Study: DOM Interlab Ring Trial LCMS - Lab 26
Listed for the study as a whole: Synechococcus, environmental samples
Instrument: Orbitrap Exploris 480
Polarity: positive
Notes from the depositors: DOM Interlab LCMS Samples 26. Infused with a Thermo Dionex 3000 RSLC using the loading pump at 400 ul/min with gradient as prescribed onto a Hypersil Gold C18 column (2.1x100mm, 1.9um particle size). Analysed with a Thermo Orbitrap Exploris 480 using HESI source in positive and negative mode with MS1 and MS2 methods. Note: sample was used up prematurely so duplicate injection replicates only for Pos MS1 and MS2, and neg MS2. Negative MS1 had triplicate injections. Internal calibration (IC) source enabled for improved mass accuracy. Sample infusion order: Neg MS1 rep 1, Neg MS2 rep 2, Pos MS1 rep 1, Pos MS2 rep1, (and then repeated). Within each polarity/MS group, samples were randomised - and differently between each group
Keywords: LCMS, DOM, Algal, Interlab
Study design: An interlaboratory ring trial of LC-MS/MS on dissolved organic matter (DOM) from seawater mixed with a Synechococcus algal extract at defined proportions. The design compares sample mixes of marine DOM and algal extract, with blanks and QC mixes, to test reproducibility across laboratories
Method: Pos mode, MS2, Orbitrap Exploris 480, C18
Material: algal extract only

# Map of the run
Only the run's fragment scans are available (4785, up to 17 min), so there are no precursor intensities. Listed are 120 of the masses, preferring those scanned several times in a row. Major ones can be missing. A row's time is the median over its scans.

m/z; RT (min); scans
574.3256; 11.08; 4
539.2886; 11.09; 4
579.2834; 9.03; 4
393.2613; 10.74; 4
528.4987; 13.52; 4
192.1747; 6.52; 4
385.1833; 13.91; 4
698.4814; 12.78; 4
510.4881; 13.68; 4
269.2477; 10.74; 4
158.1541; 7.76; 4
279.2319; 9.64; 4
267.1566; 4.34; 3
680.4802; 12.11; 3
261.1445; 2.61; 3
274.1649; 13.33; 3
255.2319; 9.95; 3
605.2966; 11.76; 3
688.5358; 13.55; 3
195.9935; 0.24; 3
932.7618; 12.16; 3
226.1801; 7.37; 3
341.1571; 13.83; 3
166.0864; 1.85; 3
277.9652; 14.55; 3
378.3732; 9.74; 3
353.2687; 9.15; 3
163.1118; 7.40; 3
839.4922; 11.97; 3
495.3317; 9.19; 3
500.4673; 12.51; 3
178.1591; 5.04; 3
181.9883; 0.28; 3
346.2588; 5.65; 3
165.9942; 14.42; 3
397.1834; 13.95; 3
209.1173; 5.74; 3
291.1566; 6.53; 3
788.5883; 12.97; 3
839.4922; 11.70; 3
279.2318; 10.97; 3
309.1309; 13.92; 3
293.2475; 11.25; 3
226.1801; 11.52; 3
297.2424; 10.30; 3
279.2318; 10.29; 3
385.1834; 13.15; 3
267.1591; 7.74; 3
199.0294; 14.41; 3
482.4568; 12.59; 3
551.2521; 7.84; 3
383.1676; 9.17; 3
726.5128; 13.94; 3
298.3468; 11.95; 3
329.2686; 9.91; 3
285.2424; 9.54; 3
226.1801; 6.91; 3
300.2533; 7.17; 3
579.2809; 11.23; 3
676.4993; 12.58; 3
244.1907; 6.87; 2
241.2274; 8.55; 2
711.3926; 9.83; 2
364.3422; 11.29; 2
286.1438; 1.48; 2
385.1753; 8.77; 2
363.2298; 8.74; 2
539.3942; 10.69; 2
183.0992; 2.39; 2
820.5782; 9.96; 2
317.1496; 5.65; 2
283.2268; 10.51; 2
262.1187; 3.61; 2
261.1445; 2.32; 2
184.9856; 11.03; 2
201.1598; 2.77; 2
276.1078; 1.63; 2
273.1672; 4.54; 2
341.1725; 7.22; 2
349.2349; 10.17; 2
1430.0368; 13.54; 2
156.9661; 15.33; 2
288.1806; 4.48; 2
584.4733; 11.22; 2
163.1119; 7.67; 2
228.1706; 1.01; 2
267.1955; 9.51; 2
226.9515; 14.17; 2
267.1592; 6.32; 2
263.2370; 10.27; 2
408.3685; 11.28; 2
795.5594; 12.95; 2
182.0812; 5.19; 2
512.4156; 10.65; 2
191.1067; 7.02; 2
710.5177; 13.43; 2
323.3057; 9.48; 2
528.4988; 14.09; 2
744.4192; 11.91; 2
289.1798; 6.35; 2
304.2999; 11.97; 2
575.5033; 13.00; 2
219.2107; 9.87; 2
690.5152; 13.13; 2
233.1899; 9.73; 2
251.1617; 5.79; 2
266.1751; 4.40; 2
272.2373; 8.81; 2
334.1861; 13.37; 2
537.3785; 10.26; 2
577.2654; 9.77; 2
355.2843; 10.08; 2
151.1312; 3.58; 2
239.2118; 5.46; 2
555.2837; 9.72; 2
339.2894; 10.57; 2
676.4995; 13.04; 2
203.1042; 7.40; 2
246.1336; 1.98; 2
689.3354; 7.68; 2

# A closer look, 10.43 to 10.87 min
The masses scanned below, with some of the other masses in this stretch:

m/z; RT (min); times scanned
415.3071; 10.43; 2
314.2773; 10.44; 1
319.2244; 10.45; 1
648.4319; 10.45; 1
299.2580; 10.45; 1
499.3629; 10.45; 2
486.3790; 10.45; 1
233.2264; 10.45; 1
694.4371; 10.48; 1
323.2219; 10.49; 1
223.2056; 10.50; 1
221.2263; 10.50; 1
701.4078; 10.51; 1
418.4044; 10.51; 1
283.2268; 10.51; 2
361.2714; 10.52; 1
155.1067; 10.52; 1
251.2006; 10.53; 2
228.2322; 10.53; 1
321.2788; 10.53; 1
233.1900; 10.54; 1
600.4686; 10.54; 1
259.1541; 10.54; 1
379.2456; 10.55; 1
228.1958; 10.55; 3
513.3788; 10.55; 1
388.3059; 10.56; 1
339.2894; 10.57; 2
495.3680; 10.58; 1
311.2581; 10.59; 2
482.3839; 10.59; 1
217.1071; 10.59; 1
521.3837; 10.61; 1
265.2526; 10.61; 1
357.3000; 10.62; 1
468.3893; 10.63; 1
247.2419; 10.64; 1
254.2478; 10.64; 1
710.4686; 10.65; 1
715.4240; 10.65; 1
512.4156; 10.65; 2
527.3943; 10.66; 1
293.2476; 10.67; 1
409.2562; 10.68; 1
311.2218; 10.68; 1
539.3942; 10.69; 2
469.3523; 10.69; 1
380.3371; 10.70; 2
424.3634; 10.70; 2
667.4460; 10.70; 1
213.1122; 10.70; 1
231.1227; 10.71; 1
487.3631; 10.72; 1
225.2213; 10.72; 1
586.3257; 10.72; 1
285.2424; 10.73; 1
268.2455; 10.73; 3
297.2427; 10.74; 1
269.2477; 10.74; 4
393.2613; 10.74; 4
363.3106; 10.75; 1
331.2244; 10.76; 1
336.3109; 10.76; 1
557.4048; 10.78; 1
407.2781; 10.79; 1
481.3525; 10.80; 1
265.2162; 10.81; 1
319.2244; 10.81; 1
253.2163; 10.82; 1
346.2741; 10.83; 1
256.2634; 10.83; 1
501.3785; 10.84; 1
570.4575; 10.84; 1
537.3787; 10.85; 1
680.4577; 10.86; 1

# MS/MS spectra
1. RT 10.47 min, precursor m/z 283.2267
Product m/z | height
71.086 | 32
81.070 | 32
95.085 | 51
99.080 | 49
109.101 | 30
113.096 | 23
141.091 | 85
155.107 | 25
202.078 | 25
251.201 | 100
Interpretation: A weak lead: FA 16:2;O methyl ester, C17H30O3, [M+H]+.
Peaks: 251.201 = C16H27O2+ loss of CH4O | 155.107 = C9H15O2+ | 141.091 = C8H13O2+ | 113.096 = C7H13O+ | 109.101 = C8H13+ | 99.080 = C6H11O+ | 95.085 = C7H11+ | 81.070 = C6H9+ | 71.086 = C5H11+

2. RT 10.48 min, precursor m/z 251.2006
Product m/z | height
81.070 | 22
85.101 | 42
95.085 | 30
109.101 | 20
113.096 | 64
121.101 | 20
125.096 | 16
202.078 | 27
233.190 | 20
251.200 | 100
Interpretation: Composition C16H27O2+; not identified further.
Peaks: 251.200 = precursor | 233.190 = C16H25O+ loss of H2O | 125.096 = C8H13O+ | 121.101 = C9H13+ | 113.096 = C7H13O+ | 109.101 = C8H13+ | 95.085 = C7H11+ | 85.101 = C6H13+ | 81.070 = C6H9+

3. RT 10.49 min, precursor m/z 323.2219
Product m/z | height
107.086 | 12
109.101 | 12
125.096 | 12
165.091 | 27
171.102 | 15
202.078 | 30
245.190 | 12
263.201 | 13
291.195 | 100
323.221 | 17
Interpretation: Composition C19H31O4+; not identified further.
Peaks: 323.221 = precursor | 291.195 = C18H27O3+ loss of CH4O | 263.201 = C17H27O2+ loss of C2H4O2 | 245.190 = C17H25O+ loss of C2H6O3 | 171.102 = C9H15O3+ | 165.091 = C10H13O2+ | 125.096 = C8H13O+ | 109.101 = C8H13+ | 107.086 = C8H11+

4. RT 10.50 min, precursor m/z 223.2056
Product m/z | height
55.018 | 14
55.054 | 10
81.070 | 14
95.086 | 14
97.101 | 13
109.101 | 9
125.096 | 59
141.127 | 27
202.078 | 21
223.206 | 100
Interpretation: Likely formula C15H26O ([M+H]+, ion C15H27O+).
Peaks: 223.206 = precursor | 141.127 = C9H17O+ loss of C6H10 | 125.096 = C8H13O+ loss of C7H14 | 109.101 = C8H13+ | 97.101 = C7H13+ | 95.086 = C7H11+ | 81.070 = C6H9+ | 55.054 = C4H7+ | 55.018 = C3H3O+

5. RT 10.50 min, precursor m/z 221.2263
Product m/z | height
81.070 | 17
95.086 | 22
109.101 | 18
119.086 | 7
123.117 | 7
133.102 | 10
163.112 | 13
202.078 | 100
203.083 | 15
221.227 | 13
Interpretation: Best ion formula, uncertain: C16H29+. Another ion of the same compound would help confirm this.

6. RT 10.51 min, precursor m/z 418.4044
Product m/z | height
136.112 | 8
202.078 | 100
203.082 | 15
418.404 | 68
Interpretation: Best ion formula, uncertain: C28H52NO+.

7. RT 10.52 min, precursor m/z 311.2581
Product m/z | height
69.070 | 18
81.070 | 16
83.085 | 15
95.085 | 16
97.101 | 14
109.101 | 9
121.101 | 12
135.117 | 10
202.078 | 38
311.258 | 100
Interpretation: Composition C19H35O3+; not identified further. Likely class: Glycerolipids.
Peaks: 311.258 = precursor | 135.117 = C10H15+ | 121.101 = C9H13+ | 109.101 = C8H13+ | 97.101 = C7H13+ | 95.085 = C7H11+ | 83.085 = C6H11+ | 81.070 = C6H9+ | 69.070 = C5H9+

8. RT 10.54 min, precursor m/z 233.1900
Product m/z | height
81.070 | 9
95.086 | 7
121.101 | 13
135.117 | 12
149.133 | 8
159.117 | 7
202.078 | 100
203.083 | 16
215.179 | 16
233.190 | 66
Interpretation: Composition C16H25O+; not identified further.

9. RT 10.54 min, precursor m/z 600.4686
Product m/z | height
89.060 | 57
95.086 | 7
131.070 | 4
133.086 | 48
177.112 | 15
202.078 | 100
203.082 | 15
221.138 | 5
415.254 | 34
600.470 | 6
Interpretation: Tentatively Polidocanol, CCCCCCCCCCCCOCCOCCOCCOCCOCCOCCOCCOCCOCCO or a related isomer (C30H62O10, [M+NH4]+).
Peaks: 600.470 = precursor | 415.254 = C18H39O10+ | 221.138 = C10H21O5+ | 177.112 = C8H17O4+ | 133.086 = C6H13O3+ | 131.070 = C6H11O3+ | 95.086 = C7H11+ | 89.060 = C4H9O2+

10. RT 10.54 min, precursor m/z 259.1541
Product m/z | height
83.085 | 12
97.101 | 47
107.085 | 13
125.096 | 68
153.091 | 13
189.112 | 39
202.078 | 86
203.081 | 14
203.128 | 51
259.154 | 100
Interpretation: Likely formula C13H22O5 ([M+H]+, ion C13H23O5+).
Peaks: 259.154 = precursor | 203.128 = C10H19O4+ loss of C3H4O | 189.112 = C9H17O4+ loss of C4H6O | 153.091 = C9H13O2+ | 125.096 = C8H13O+ | 107.085 = C8H11+ | 97.101 = C7H13+ | 83.085 = C6H11+

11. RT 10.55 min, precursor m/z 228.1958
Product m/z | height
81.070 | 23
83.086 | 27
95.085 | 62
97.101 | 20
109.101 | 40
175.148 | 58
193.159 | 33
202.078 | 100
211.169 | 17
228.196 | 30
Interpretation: Composition C13H26NO2+; not identified further.
Peaks: 228.196 = precursor | 211.169 = C13H23O2+ loss of NH3 | 193.159 = C13H21O+ loss of H2O + NH3 | 175.148 = C13H19+ loss of 2 H2O + NH3 | 109.101 = C8H13+ | 97.101 = C7H13+ | 95.085 = C7H11+ | 83.086 = C6H11+ | 81.070 = C6H9+

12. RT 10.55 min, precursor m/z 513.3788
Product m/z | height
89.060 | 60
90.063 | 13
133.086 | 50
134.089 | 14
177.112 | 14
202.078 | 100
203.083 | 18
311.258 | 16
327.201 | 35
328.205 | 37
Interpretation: Low-mass fragments fit 133.086 C6H13O3+, 89.060 C4H9O2+.

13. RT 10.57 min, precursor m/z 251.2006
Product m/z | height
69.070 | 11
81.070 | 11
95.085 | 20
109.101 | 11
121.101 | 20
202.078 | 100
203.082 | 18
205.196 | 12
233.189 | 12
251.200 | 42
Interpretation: Likely formula C16H26O2 ([M+H]+, ion C16H27O2+).

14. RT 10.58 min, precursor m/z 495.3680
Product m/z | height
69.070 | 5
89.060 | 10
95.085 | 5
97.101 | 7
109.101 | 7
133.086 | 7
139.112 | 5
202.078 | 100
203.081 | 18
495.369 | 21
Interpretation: Low-mass fragments fit 139.112 C9H15O+, 133.086 C6H13O3+, 109.101 C8H13+, 97.101 C7H13+, 95.085 C7H11+, 89.060 C4H9O2+, 69.070 C5H9+.

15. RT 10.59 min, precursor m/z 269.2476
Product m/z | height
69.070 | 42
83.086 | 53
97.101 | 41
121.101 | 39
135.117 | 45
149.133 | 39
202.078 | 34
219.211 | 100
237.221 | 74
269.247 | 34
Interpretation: Composition C17H33O2+; not identified further.
Peaks: 269.247 = precursor | 237.221 = C16H29O+ loss of CH4O | 219.211 = C16H27+ | 135.117 = C10H15+ | 121.101 = C9H13+ | 97.101 = C7H13+ | 83.086 = C6H11+ | 69.070 = C5H9+
Chance of each structure for C17H34O3 [M+H-H2O]+: methyl 7-hydroxyhexadecanoate, CCCCCCCCCC(O)CCCCCC(=O)OC: 0.07 | methyl 10-hydroxyhexadecanoate, CCCCCCC(O)CCCCCCCCC(=O)OC: 0.07 | methyl 8-hydroxyhexadecanoate, CCCCCCCCC(O)CCCCCCC(=O)OC: 0.06 | methyl 6-hydroxyhexadecanoate, CCCCCCCCCCC(O)CCCCC(=O)OC: 0.05 | methyl 9-hydroxyhexadecanoate, CCCCCCCC(O)CCCCCCCC(=O)OC: 0.03 | not listed: 0.72

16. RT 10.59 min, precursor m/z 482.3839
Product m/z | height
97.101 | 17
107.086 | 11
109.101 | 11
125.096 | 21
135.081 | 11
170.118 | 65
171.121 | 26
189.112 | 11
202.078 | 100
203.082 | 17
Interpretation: Low-mass fragments fit 170.118 C9H16NO2+, 135.081 C9H11O+, 125.096 C8H13O+, 109.101 C8H13+, 107.086 C8H11+, 97.101 C7H13+.

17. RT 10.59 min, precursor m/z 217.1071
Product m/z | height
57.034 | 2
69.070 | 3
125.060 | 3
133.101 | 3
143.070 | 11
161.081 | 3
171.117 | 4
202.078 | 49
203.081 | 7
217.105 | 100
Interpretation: Low-mass fragments fit 161.081 C7H13O4+, 143.070 C7H11O3+, 125.060 C7H9O2+, 69.070 C5H9+.

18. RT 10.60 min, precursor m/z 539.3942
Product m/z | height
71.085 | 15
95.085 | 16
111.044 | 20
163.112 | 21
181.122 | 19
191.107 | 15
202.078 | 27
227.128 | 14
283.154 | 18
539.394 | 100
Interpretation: Composition C31H55O7+; not identified further.
Peaks: 539.394 = precursor | 283.154 = C15H23O5+ | 227.128 = C12H19O4+ | 191.107 = C12H15O2+ | 181.122 = C11H17O2+ | 163.112 = C11H15O+ | 111.044 = C6H7O2+ | 95.085 = C7H11+ | 71.085 = C5H11+

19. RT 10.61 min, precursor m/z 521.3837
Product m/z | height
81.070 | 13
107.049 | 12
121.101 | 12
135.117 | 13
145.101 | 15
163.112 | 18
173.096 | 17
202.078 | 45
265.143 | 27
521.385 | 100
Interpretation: Composition C31H53O6+; not identified further.
Peaks: 521.385 = precursor | 265.143 = C15H21O4+ | 173.096 = C12H13O+ | 163.112 = C11H15O+ | 145.101 = C11H13+ | 135.117 = C10H15+ | 121.101 = C9H13+ | 107.049 = C7H7O+ | 81.070 = C6H9+

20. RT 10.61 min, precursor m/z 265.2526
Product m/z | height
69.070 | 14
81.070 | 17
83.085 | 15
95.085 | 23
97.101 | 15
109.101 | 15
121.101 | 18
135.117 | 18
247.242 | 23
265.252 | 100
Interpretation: Composition C18H33O+; not identified further.
Peaks: 265.252 = precursor | 247.242 = C18H31+ loss of H2O | 135.117 = C10H15+ | 121.101 = C9H13+ | 109.101 = C8H13+ | 97.101 = C7H13+ | 95.085 = C7H11+ | 83.085 = C6H11+ | 81.070 = C6H9+ | 69.070 = C5H9+

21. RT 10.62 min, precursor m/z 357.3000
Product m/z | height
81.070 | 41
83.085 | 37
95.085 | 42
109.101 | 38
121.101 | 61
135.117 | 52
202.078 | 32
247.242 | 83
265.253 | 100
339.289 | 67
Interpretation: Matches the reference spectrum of MG 18:1: C21H40O4, ion [M+H]+. The chain is known only by its carbons and double bonds.
Peaks: 339.289 = C21H39O3+ loss of H2O | 265.253 = C18H33O+ loss of C3H8O3 | 247.242 = C18H31+ | 135.117 = C10H15+ | 121.101 = C9H13+ | 109.101 = C8H13+ | 95.085 = C7H11+ | 83.085 = C6H11+ | 81.070 = C6H9+

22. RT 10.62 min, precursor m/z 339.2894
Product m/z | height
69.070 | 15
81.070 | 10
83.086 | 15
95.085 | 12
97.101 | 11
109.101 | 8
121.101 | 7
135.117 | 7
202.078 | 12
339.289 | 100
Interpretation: Appears at about the same time as scan 21, and together they fit one molecule, C21H40O4, as [M+H]+ there and [M+H-H2O]+ here. That would make the ion C21H39O3+.
Peaks: 339.289 = precursor | 135.117 = C10H15+ | 121.101 = C9H13+ | 109.101 = C8H13+ | 97.101 = C7H13+ | 95.085 = C7H11+ | 83.086 = C6H11+ | 81.070 = C6H9+ | 69.070 = C5H9+

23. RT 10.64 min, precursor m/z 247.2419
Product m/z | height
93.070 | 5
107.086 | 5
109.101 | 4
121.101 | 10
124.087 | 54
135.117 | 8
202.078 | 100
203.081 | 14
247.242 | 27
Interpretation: Composition C18H31+; not identified further. Another ion of the same compound would help confirm this. Some main peaks are unassigned, so the spectrum may be mixed.

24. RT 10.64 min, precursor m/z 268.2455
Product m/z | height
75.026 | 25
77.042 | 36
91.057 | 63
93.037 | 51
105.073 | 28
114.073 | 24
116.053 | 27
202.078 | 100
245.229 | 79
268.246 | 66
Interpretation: No annotation.

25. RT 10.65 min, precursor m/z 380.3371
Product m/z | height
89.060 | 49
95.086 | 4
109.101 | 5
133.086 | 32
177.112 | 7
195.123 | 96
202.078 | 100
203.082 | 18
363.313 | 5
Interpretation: Composition C20H46NO5+; not identified further.
Peaks: 195.123 = C8H19O5+ | 109.101 = C8H13+ | 95.086 = C7H11+

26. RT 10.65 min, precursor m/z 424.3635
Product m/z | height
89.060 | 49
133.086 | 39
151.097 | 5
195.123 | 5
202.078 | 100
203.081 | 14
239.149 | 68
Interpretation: Best ion formula, uncertain: C22H50NO6+.
Peaks: 239.149 = C10H23O6+ | 195.123 = C8H19O5+ | 151.097 = C6H15O4+

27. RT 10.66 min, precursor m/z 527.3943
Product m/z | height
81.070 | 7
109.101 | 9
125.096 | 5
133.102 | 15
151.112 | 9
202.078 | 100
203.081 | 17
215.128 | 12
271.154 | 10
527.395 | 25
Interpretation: Low-mass fragments fit 151.112 C10H15O+, 133.102 C10H13+, 125.096 C8H13O+, 109.101 C8H13+, 81.070 C6H9+.

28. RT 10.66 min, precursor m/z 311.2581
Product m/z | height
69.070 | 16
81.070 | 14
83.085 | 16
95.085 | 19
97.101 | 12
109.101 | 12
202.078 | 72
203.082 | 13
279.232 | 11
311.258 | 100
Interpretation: Composition C19H35O3+; not identified further.
Peaks: 311.258 = precursor | 279.232 = C18H31O2+ loss of CH4O | 109.101 = C8H13+ | 97.101 = C7H13+ | 95.085 = C7H11+ | 83.085 = C6H11+ | 81.070 = C6H9+ | 69.070 = C5H9+

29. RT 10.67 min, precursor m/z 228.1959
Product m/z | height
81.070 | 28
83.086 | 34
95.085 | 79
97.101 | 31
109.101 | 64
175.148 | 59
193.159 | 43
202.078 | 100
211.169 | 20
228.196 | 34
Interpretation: Composition C13H26NO2+; not identified further.
Peaks: 228.196 = precursor | 211.169 = C13H23O2+ loss of NH3 | 193.159 = C13H21O+ loss of H2O + NH3 | 175.148 = C13H19+ loss of 2 H2O + NH3 | 109.101 = C8H13+ | 97.101 = C7H13+ | 95.085 = C7H11+ | 83.086 = C6H11+ | 81.070 = C6H9+

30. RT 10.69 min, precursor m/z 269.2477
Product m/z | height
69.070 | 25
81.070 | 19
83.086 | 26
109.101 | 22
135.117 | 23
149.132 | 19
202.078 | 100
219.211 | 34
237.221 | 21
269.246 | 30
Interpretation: Likely formula C17H32O2 ([M+H]+, ion C17H33O2+).
Peaks: 269.246 = precursor | 237.221 = C16H29O+ loss of CH4O | 219.211 = C16H27+ | 135.117 = C10H15+ | 109.101 = C8H13+ | 83.086 = C6H11+ | 81.070 = C6H9+ | 69.070 = C5H9+

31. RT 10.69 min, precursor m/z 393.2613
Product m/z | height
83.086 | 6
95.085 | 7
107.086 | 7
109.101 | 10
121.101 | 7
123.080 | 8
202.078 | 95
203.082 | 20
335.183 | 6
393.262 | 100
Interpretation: Composition C21H38NaO5+; not identified further. Another ion of the same compound would help confirm this.

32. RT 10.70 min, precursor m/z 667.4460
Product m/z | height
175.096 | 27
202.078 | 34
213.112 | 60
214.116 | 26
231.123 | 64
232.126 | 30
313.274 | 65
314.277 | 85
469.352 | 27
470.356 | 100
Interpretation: Unknown.

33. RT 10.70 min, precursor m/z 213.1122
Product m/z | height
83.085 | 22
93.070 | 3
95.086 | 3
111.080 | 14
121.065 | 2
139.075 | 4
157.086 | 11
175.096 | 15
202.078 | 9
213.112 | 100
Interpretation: Composition C11H17O4+; not identified further.
Peaks: 213.112 = precursor | 175.096 = C8H15O4+ loss of C3H2 | 157.086 = C8H13O3+ loss of C3H4O | 139.075 = C8H11O2+ loss of C3H6O2 | 121.065 = C8H9O+ loss of C3H8O3 | 111.080 = C7H11O+ | 95.086 = C7H11+ | 93.070 = C7H9+ | 83.085 = C6H11+
Chance of each structure: 8-oxo-8-prop-2-ynoxyoctanoic acid, C#CCOC(=O)CCCCCCC(=O)O as [M+H]+: 0.26 | 8-(oxiran-2-ylmethoxy)-8-oxooctanoic acid, O=C(O)CCCCCCC(=O)OCC1CO1 as [M+H-H2O]+: 0.12 | not listed: 0.62

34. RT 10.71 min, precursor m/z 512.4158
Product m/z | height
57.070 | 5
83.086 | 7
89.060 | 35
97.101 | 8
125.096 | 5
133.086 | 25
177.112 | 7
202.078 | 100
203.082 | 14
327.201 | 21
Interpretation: Best ion formula, uncertain: C26H58NO8+.

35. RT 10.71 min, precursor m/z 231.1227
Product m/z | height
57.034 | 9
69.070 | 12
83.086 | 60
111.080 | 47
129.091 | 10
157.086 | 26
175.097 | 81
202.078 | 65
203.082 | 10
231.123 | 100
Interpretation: Composition C11H19O5+; not identified further.
Peaks: 231.123 = precursor | 175.097 = C8H15O4+ loss of C3H4O | 157.086 = C8H13O3+ loss of C3H6O2 | 129.091 = C7H13O2+ | 111.080 = C7H11O+ | 83.086 = C6H11+ | 69.070 = C5H9+ | 57.034 = C3H5O+

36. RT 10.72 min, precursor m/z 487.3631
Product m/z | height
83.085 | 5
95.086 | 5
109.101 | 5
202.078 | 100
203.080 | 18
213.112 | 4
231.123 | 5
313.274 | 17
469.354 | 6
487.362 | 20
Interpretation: Best ion formula, uncertain: C27H51O7+. Another ion of the same compound would help confirm this.

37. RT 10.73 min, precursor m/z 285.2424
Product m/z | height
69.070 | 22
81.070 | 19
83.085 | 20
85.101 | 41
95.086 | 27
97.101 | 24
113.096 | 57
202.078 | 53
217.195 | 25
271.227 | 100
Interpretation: Likely formula C17H32O3 ([M+H]+, ion C17H33O3+).
Peaks: 271.227 = C16H31O3+ loss of CH2 | 217.195 = C16H25+ | 113.096 = C7H13O+ | 97.101 = C7H13+ | 95.086 = C7H11+ | 85.101 = C6H13+ | 83.085 = C6H11+ | 81.070 = C6H9+ | 69.070 = C5H9+
Chance of each structure for C17H32O3 [M+H]+: methyl 12-oxohexadecanoate, CCCCC(=O)CCCCCCCCCCC(=O)OC: 0.10 | methyl 11-oxohexadecanoate, CCCCCC(=O)CCCCCCCCCC(=O)OC: 0.03 | not listed: 0.87

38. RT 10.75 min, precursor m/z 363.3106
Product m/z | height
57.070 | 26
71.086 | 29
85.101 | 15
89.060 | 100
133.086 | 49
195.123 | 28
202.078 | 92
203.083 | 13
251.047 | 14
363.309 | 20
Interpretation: Tentatively 3,6,9,12-Tetraoxatetracosan-1-ol, CCCCCCCCCCCCOCCOCCOCCOCCO or a related isomer (C20H42O5, [M+H]+).
Peaks: 363.309 = precursor | 195.123 = C8H19O5+ | 85.101 = C6H13+ | 71.086 = C5H11+ | 57.070 = C4H9+

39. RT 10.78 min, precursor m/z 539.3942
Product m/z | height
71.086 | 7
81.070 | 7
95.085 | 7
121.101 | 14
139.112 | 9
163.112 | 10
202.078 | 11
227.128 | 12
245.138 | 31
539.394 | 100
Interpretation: Best ion formula, uncertain: C31H55O7+.
Peaks: 539.394 = precursor | 245.138 = C12H21O5+ | 227.128 = C12H19O4+ | 163.112 = C11H15O+ | 139.112 = C9H15O+ | 121.101 = C9H13+ | 95.085 = C7H11+ | 81.070 = C6H9+ | 71.086 = C5H11+

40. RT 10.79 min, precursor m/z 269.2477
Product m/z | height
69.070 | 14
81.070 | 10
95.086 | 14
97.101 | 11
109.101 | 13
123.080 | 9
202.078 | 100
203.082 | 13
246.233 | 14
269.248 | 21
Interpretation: Likely formula C17H32O2 ([M+H]+, ion C17H33O2+). Some main peaks are unassigned, so the spectrum may be mixed.

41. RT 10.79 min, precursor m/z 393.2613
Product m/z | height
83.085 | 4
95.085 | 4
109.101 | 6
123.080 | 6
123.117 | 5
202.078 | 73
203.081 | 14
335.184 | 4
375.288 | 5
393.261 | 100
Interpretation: Best ion formula, uncertain: C21H38NaO5+. Another ion of the same compound would help confirm this.

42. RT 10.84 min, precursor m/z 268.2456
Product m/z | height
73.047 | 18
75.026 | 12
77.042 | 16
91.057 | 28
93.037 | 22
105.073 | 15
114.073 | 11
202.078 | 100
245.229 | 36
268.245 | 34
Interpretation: No annotation.

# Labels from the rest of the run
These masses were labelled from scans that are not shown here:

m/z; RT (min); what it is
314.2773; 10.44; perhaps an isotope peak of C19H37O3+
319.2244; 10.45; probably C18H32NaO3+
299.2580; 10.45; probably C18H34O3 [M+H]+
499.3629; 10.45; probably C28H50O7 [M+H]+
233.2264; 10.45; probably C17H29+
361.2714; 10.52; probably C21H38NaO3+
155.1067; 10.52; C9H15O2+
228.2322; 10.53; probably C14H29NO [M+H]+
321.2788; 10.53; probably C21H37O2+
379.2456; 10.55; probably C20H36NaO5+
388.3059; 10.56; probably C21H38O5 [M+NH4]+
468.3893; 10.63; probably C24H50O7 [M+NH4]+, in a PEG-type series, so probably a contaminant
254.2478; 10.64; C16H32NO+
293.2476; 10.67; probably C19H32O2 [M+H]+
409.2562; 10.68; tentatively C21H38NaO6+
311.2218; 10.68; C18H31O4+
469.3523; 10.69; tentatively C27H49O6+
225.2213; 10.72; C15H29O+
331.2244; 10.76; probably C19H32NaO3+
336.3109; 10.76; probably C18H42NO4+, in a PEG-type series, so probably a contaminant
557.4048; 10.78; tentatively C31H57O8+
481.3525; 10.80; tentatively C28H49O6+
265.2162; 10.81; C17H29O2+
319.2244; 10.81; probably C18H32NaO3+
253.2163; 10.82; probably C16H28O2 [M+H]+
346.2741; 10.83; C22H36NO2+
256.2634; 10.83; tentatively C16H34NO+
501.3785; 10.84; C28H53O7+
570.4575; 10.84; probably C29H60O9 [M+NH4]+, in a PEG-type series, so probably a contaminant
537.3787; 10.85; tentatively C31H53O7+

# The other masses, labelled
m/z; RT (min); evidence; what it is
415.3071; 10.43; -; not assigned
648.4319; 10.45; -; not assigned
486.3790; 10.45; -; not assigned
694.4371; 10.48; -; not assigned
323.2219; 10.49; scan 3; C19H31O4+
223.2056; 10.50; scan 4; probably C15H26O [M+H]+
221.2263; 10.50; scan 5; tentatively C16H29+
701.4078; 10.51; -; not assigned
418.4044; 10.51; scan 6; tentatively C28H52NO+
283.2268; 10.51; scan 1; tentatively FA 16:2;O methyl ester, C17H30O3 [M+H]+
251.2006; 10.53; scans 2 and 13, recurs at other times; probably C16H26O2 [M+H]+ (perhaps background, or a peak's tail)
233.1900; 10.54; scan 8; probably C16H25O+
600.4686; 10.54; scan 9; tentatively Polidocanol or an isomer, C30H62O10 [M+NH4]+, usually a lab contaminant
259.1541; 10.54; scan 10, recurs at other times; probably C13H22O5 [M+H]+ (perhaps background, or a peak's tail)
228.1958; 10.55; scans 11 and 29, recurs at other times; C13H26NO2+ (perhaps background, or a peak's tail)
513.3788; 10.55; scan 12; not assigned
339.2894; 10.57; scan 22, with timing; probably [M+H-H2O]+ of the molecule that gives 357.3000 (putatively MG 18:1)
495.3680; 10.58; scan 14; not assigned
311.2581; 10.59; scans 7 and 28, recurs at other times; C19H35O3+ (perhaps background, or a peak's tail)
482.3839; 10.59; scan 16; not assigned
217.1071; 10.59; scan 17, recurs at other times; not assigned (perhaps background, or a peak's tail)
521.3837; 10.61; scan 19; C31H53O6+
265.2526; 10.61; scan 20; C18H33O+
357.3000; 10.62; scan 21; putatively MG 18:1, C21H40O4 [M+H]+
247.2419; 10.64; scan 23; probably C18H31+ (the spectrum may be mixed)
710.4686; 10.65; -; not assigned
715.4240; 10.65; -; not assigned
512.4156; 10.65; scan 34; tentatively C26H58NO8+, in a PEG-type series, so probably a contaminant
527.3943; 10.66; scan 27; not assigned
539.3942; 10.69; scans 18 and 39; C31H55O7+
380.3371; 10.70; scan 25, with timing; probably [M+NH4]+ of the molecule that gives 363.3106 (tentatively 3,6,9,12-Tetraoxatetracosan-1-ol or an isomer), usually a lab contaminant
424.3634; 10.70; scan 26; tentatively C22H50NO6+, in a PEG-type series, so probably a contaminant
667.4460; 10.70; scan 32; not assigned
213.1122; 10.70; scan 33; C11H17O4+
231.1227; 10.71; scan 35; C11H19O5+
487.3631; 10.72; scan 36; tentatively C27H51O7+
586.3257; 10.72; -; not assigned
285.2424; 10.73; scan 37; probably C17H32O3 [M+H]+
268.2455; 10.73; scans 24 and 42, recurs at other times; not assigned (perhaps background, or a peak's tail)
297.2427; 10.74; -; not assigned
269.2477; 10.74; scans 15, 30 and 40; probably C17H32O2 [M+H]+
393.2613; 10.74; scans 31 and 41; probably C21H38NaO5+
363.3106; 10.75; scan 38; tentatively 3,6,9,12-Tetraoxatetracosan-1-ol or an isomer, C20H42O5 [M+H]+, usually a lab contaminant
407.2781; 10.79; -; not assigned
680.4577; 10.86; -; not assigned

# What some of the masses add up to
- At 10.62 min, 2 masses probably come from one molecule, putatively MG 18:1 (C21H40O4): 357.3000 [M+H]+ and 339.2894 [M+H-H2O]+.
- At 10.75 min, 2 masses probably come from one molecule, tentatively 3,6,9,12-Tetraoxatetracosan-1-ol or an isomer (C20H42O5), usually a lab contaminant: 363.3106 [M+H]+ and 380.3371 [M+NH4]+.